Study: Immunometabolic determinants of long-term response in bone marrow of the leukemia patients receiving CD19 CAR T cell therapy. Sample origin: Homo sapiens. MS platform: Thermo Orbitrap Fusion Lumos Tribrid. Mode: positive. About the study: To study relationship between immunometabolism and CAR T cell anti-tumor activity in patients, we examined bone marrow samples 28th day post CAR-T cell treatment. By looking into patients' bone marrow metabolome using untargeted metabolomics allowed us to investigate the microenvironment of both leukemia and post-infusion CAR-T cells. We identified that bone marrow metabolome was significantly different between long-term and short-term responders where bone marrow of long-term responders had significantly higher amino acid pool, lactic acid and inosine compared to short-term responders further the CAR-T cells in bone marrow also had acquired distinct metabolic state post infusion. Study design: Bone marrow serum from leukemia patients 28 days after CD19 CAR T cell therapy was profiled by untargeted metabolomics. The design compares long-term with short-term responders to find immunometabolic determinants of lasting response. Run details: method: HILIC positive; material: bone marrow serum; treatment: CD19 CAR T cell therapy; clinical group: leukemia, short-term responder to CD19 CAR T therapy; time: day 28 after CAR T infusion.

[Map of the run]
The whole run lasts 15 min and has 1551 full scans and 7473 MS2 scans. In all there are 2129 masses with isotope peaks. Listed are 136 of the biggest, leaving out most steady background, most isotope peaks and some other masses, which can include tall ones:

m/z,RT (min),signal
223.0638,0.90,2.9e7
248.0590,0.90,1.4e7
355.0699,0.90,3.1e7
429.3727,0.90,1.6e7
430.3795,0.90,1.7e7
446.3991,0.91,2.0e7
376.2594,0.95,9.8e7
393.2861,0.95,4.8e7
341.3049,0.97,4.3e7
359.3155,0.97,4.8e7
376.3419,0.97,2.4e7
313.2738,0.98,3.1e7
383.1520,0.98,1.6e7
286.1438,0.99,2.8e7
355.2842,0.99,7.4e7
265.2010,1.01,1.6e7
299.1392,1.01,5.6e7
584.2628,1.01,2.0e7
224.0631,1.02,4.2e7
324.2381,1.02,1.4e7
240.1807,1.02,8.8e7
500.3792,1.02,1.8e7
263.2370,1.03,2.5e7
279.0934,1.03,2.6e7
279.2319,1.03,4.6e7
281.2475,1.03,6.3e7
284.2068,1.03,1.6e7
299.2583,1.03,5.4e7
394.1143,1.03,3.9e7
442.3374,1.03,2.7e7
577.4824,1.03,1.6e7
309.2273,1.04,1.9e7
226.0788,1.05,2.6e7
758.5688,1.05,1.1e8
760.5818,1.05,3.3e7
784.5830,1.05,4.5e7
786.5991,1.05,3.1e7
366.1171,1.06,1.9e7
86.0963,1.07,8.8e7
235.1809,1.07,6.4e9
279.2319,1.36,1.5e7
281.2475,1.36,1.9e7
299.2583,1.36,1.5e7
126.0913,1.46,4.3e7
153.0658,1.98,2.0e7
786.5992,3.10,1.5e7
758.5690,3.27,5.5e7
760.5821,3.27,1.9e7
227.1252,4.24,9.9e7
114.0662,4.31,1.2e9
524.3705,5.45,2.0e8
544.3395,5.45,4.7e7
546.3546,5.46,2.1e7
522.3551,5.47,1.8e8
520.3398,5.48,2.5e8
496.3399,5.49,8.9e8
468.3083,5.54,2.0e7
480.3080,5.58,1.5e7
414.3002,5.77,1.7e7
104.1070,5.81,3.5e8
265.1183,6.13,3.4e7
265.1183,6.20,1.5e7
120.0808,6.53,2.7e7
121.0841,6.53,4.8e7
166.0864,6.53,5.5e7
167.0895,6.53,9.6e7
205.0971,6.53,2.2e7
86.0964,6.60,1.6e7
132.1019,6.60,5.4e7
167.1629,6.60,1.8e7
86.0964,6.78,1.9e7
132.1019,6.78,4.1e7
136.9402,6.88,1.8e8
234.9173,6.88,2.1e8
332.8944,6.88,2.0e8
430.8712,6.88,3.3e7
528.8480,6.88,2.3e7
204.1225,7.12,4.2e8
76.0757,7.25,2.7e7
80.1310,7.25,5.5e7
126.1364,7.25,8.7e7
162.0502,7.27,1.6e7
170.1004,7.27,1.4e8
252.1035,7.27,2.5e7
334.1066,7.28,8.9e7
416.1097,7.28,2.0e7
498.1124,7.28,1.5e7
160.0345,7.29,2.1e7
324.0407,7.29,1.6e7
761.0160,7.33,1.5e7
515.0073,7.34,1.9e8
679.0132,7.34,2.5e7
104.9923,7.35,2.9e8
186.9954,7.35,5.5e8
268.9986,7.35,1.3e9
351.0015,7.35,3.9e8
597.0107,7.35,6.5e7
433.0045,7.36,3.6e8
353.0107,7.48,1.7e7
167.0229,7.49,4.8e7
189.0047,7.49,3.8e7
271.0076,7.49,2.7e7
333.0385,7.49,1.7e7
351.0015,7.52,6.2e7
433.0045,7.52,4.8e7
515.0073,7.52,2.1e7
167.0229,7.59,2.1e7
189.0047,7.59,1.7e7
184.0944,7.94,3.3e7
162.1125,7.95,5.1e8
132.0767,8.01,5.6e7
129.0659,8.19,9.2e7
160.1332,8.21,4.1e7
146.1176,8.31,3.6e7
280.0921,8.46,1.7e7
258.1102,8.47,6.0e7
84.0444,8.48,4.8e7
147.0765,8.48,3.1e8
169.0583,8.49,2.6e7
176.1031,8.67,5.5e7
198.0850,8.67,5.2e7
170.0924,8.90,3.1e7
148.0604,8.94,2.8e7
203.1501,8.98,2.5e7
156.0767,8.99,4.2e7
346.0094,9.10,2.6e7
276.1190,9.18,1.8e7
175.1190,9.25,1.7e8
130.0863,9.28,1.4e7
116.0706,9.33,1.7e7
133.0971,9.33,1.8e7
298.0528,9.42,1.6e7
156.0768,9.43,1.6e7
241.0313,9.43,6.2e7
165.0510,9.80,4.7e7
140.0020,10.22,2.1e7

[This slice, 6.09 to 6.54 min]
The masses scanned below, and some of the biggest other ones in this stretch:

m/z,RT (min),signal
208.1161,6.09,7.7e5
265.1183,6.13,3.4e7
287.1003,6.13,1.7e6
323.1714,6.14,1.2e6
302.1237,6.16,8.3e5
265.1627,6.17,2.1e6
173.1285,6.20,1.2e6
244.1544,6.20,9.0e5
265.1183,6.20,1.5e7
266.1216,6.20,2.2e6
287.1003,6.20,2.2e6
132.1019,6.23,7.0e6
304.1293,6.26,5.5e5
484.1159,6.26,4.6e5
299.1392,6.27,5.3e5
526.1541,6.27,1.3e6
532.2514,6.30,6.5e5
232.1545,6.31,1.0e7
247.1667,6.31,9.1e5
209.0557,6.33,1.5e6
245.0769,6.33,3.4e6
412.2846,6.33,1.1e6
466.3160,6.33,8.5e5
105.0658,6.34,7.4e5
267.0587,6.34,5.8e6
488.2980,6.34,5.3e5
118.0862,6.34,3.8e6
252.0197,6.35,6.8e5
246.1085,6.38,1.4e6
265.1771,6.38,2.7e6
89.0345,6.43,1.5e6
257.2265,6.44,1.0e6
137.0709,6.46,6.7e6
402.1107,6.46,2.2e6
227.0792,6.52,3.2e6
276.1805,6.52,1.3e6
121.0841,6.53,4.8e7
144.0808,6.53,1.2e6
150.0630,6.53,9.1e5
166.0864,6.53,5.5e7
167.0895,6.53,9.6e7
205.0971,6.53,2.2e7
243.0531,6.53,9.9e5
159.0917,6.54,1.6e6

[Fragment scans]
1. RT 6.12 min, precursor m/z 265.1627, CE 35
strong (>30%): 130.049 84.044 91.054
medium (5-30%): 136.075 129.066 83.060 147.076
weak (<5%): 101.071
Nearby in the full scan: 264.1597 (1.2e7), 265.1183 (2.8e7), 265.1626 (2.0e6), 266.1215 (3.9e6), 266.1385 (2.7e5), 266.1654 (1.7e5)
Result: Ion formula probably C15H22NO3+. The selected precursor is its M+1 isotope peak. Estimated probability 0.76. The spectrum may be mixed.

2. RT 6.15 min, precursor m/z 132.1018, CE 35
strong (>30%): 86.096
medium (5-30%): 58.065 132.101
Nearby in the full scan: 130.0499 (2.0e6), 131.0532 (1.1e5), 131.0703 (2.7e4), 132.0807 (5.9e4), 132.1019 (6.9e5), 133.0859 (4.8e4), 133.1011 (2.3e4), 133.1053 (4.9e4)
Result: Likely formula C6H13NO2 ([M+H]+, ion C6H14NO2+). Estimated probability 0.87. Likely class: Carboxylic acids and derivatives.

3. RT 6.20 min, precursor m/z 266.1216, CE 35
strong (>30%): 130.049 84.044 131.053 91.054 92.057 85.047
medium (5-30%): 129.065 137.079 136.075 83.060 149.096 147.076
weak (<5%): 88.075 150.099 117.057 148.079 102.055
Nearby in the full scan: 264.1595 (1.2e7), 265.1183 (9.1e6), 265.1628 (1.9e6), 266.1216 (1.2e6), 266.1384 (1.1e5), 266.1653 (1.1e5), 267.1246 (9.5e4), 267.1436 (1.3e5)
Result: Mass differences fit C5H7NO3 to 137.079. Likely Phenylacetylglutamine, NC(=O)CCC(NC(=O)Cc1ccccc1)C(=O)O (C13H16N2O4, [M+H]+). Estimated probability 0.73. Likely class: Carboxylic acids and derivatives. The selected precursor is its M+1 isotope peak.

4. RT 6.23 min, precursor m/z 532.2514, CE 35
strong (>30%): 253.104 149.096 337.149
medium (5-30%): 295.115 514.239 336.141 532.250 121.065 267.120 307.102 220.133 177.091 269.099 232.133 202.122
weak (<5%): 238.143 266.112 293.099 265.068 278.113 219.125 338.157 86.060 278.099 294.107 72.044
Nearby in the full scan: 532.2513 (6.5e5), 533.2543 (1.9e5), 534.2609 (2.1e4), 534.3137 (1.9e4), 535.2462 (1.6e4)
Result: Mass differences fit H2O to 514.239. Ranked ion formulas (unconfirmed): C26H39NNaO9+, score 0.83. Top candidate: [M+Na]+ of C26H39NO9. Assuming C26H39NNaO9+: fragments: 514.239 C26H37NNaO8+, 337.149 C14H25O9+, 336.141 C15H23NNaO6+, 295.115 C13H20NaO6+, 253.104 C11H18NaO5+, 149.096 C10H13O+.

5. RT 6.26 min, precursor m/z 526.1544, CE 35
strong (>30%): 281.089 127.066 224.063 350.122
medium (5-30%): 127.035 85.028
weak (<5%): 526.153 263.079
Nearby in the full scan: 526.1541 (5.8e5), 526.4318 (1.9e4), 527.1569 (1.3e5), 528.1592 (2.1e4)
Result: Mass differences fit C6H8O6 to 350.122. Likely formula C22H22F3N5O7 ([M+H]+, ion C22H23F3N5O7+). Estimated probability 0.87.
Possible structures for C22H22F3N5O7 [M+H]+ (probability):
  CC(c1ncncc1F)C(Cn1cncn1)(OC1OC(C(=O)O)C(O)C(O)C1O)c1ccc(F)cc1F (in silico): 18%
  none of these: 82%

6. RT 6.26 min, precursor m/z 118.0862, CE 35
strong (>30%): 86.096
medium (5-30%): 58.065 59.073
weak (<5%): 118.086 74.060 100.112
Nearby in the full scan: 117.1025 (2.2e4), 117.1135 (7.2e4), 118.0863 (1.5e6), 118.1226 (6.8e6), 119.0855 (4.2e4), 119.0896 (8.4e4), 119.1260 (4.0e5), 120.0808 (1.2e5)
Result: The ion is C5H12NO2+. The spectrum may be mixed.

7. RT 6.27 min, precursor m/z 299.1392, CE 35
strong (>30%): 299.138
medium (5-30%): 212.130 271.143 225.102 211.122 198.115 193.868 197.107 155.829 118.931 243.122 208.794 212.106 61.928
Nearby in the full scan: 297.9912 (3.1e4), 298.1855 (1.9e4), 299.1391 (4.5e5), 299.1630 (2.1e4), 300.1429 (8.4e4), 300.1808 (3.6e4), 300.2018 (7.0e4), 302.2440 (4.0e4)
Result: Mass differences fit CO to 271.143. Ion formula probably C17H19N2O3+. Estimated probability 0.76.

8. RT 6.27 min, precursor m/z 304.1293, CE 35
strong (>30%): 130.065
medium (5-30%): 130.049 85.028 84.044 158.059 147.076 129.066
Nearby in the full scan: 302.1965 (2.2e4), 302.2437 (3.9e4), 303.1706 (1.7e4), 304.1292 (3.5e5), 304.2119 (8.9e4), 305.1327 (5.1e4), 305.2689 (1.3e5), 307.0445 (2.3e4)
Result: Peaks explained: 130.065 C9H8N+, 130.049 C5H8NO3+. Likely indol-3-ylacetylglutamine, NC(=O)CCC(NC(=O)Cc1c[nH]c2ccccc12)C(=O)O (C15H17N3O4, [M+H]+). Estimated probability 0.71. Likely class: Carboxylic acids and derivatives.
Possible structures for C15H17N3O4 [M+H]+ (probability):
  indol-3-ylacetylglutamine, NC(=O)CCC(NC(=O)Cc1c[nH]c2ccccc12)C(=O)O: 71%
  none of these: 29%

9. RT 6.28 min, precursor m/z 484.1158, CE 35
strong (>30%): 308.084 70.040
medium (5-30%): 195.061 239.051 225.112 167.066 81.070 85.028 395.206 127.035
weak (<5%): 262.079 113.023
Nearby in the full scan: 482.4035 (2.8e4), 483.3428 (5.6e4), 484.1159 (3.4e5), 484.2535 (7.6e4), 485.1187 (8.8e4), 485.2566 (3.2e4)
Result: By mass alone: 85.028 C4H5O2+, 81.070 C6H9+, 70.040 C2H4N3+.

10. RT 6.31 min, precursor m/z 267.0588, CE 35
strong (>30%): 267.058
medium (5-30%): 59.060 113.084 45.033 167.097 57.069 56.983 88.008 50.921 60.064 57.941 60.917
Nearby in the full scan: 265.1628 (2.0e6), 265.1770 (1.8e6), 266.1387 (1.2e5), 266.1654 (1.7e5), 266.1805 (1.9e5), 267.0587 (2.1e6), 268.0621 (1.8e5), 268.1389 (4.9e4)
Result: The ion is C9H12N2NaO6+. Another ion of the same compound would help confirm this.

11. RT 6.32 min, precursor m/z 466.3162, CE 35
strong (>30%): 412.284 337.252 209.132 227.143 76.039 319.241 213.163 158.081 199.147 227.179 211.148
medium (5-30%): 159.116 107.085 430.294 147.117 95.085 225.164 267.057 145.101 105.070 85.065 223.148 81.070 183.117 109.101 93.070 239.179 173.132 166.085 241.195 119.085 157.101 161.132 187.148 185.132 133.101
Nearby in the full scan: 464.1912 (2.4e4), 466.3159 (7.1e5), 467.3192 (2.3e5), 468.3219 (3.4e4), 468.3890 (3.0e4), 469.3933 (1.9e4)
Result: Assigned ions: 412.284 C26H38NO3+, 337.252 C24H33O+, 209.132 C16H17+. [M+H]+ of glycocholic acid (C26H43NO6); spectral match. CC(CCC(=O)NCC(=O)O)C1CCC2C3C(O)CC4CC(O)CCC4(C)C3CC(O)C12C. Class: Lipids and lipid-like molecules > Steroids and steroid derivatives.

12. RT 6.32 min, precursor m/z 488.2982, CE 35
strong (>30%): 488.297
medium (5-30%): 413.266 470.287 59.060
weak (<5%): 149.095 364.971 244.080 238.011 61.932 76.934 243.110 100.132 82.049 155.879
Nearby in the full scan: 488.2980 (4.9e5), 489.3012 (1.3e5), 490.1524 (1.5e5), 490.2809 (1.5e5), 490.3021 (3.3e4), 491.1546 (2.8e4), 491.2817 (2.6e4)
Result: Comes out with scan 11, and the two masses fit one molecule, C26H43NO6, as [M+H]+ there and [M+Na]+ here. Mass differences fit H2O to 470.287, C2H5NO2 to 413.266. Tentatively glycocholic acid, CC(CCC(=O)NCC(=O)O)C1CCC2C3C(O)CC4CC(O)CCC4(C)C3CC(O)C12C or a related isomer (C26H43NO6, [M+Na]+).

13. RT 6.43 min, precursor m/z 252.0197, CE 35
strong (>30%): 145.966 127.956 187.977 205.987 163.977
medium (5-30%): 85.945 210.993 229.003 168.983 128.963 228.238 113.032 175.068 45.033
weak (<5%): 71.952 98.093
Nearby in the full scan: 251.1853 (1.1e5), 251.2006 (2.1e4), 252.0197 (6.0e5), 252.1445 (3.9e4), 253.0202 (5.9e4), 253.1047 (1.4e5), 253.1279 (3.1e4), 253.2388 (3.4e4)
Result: Reads as inorganic or metal-containing ion. Estimated probability 0.80.

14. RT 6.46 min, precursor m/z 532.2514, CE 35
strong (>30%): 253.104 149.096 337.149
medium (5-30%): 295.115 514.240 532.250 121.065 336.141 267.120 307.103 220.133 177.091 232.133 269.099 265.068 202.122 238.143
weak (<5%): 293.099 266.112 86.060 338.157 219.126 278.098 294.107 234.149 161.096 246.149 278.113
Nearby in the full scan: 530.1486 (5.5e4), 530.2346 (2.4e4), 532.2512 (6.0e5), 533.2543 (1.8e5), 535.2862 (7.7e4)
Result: Mass differences fit H2O to 514.240. By mass alone: 149.096 C10H13O+, 121.065 C8H9O+. Ranked ion formulas (unconfirmed): C26H39NNaO9+, score 0.86. Top candidate: [M+Na]+ of C26H39NO9.

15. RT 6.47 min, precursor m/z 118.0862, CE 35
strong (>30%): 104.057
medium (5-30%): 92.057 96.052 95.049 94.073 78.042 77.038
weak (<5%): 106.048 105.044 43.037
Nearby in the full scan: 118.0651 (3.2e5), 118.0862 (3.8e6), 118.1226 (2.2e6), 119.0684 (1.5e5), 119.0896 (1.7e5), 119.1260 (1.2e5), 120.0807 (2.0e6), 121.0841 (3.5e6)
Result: The ion is C5H12NO2+. A better scan would help confirm this. Much of the strong signal is not assigned to this ion.

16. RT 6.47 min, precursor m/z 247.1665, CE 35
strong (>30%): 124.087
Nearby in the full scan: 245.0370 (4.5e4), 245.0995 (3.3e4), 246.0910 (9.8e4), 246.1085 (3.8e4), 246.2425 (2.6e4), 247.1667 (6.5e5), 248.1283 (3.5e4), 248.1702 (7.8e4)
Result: Ion formula probably C12H19N6+. Estimated probability 0.74.

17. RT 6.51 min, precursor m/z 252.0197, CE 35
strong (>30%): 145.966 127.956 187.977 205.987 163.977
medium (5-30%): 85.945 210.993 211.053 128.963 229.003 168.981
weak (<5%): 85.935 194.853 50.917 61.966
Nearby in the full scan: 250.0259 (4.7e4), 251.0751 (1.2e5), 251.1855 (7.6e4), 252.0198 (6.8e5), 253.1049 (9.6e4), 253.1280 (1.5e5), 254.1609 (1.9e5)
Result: Reads as inorganic or metal-containing ion. Estimated probability 0.80.

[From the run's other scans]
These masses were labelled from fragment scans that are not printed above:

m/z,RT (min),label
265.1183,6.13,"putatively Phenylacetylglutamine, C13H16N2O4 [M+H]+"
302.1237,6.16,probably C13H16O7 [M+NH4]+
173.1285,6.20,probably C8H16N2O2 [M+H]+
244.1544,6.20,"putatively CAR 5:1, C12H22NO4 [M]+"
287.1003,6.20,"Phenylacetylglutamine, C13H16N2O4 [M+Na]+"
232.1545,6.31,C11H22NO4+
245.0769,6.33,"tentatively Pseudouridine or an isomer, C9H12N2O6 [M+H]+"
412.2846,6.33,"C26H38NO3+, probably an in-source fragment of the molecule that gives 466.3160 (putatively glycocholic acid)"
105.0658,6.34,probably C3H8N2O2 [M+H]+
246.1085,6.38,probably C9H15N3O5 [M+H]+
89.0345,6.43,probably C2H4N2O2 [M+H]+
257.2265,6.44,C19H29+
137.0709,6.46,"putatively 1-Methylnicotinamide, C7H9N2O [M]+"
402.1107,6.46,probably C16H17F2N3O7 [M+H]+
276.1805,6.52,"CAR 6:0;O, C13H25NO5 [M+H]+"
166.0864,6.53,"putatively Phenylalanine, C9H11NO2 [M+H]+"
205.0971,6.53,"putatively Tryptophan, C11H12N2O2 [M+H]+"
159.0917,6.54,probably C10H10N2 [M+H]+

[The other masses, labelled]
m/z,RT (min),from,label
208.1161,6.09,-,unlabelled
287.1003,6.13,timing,probably [M+Na]+ of the molecule that gives 265.1183 (putatively Phenylacetylglutamine)
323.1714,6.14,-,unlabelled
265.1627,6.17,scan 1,perhaps an isotope peak of C15H22NO3+
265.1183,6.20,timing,probably [M+H]+ of the molecule that gives 287.1003 (Phenylacetylglutamine)
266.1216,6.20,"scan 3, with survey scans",probably an isotope peak of 265.1183
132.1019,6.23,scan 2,probably C6H13NO2 [M+H]+
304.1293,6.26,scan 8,"likely indol-3-ylacetylglutamine, C15H17N3O4 [M+H]+"
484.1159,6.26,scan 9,unlabelled
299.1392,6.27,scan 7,tentatively C17H19N2O3+
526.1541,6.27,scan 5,probably C22H22F3N5O7 [M+H]+
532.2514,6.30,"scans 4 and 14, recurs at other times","unlabelled (perhaps background, or a peak's tail)"
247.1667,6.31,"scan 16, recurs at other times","tentatively C12H19N6+ (perhaps background, or a peak's tail)"
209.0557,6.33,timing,probably [M+H-2H2O]+ of the molecule that gives 245.0769 (tentatively Pseudouridine or an isomer)
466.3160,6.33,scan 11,"putatively glycocholic acid, C26H43NO6 [M+H]+"
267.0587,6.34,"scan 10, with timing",probably [M+Na]+ of the molecule that gives 245.0769 (tentatively Pseudouridine or an isomer)
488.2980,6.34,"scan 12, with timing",probably [M+Na]+ of the molecule that gives 466.3160 (putatively glycocholic acid)
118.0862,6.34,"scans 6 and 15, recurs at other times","probably C5H12NO2+ (the spectrum may be mixed) (perhaps background, or a peak's tail)"
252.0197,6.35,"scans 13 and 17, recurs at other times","probably an inorganic or metal-containing ion (perhaps background, or a peak's tail)"
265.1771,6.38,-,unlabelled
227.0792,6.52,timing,probably [M+Na]+ of the molecule that gives 205.0971 (putatively Tryptophan)
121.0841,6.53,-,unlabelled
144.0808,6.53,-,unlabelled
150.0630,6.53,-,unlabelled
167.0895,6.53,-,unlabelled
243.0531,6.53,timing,probably [M+K]+ of the molecule that gives 205.0971 (putatively Tryptophan)

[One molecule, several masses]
- At 6.13 min, 2 masses probably come from one molecule, putatively Phenylacetylglutamine (C13H16N2O4): 265.1183 [M+H]+ and 287.1003 [M+Na]+.
- At 6.20 min, 2 masses probably come from one molecule, Phenylacetylglutamine (C13H16N2O4): 287.1003 [M+Na]+ and 265.1183 [M+H]+.
- At 6.33 min, 3 masses probably come from one molecule, putatively glycocholic acid (C26H43NO6): 466.3160 [M+H]+, 488.2980 [M+Na]+ and 412.2846 fragment.
- At 6.33 min, 3 masses probably come from one molecule, tentatively Pseudouridine or an isomer (C9H12N2O6): 245.0769 [M+H]+, 267.0587 [M+Na]+ and 209.0557 [M+H-2H2O]+.
- At 6.53 min, 3 masses probably come from one molecule, putatively Tryptophan (C11H12N2O2): 205.0971 [M+H]+, 227.0792 [M+Na]+ and 243.0531 [M+K]+.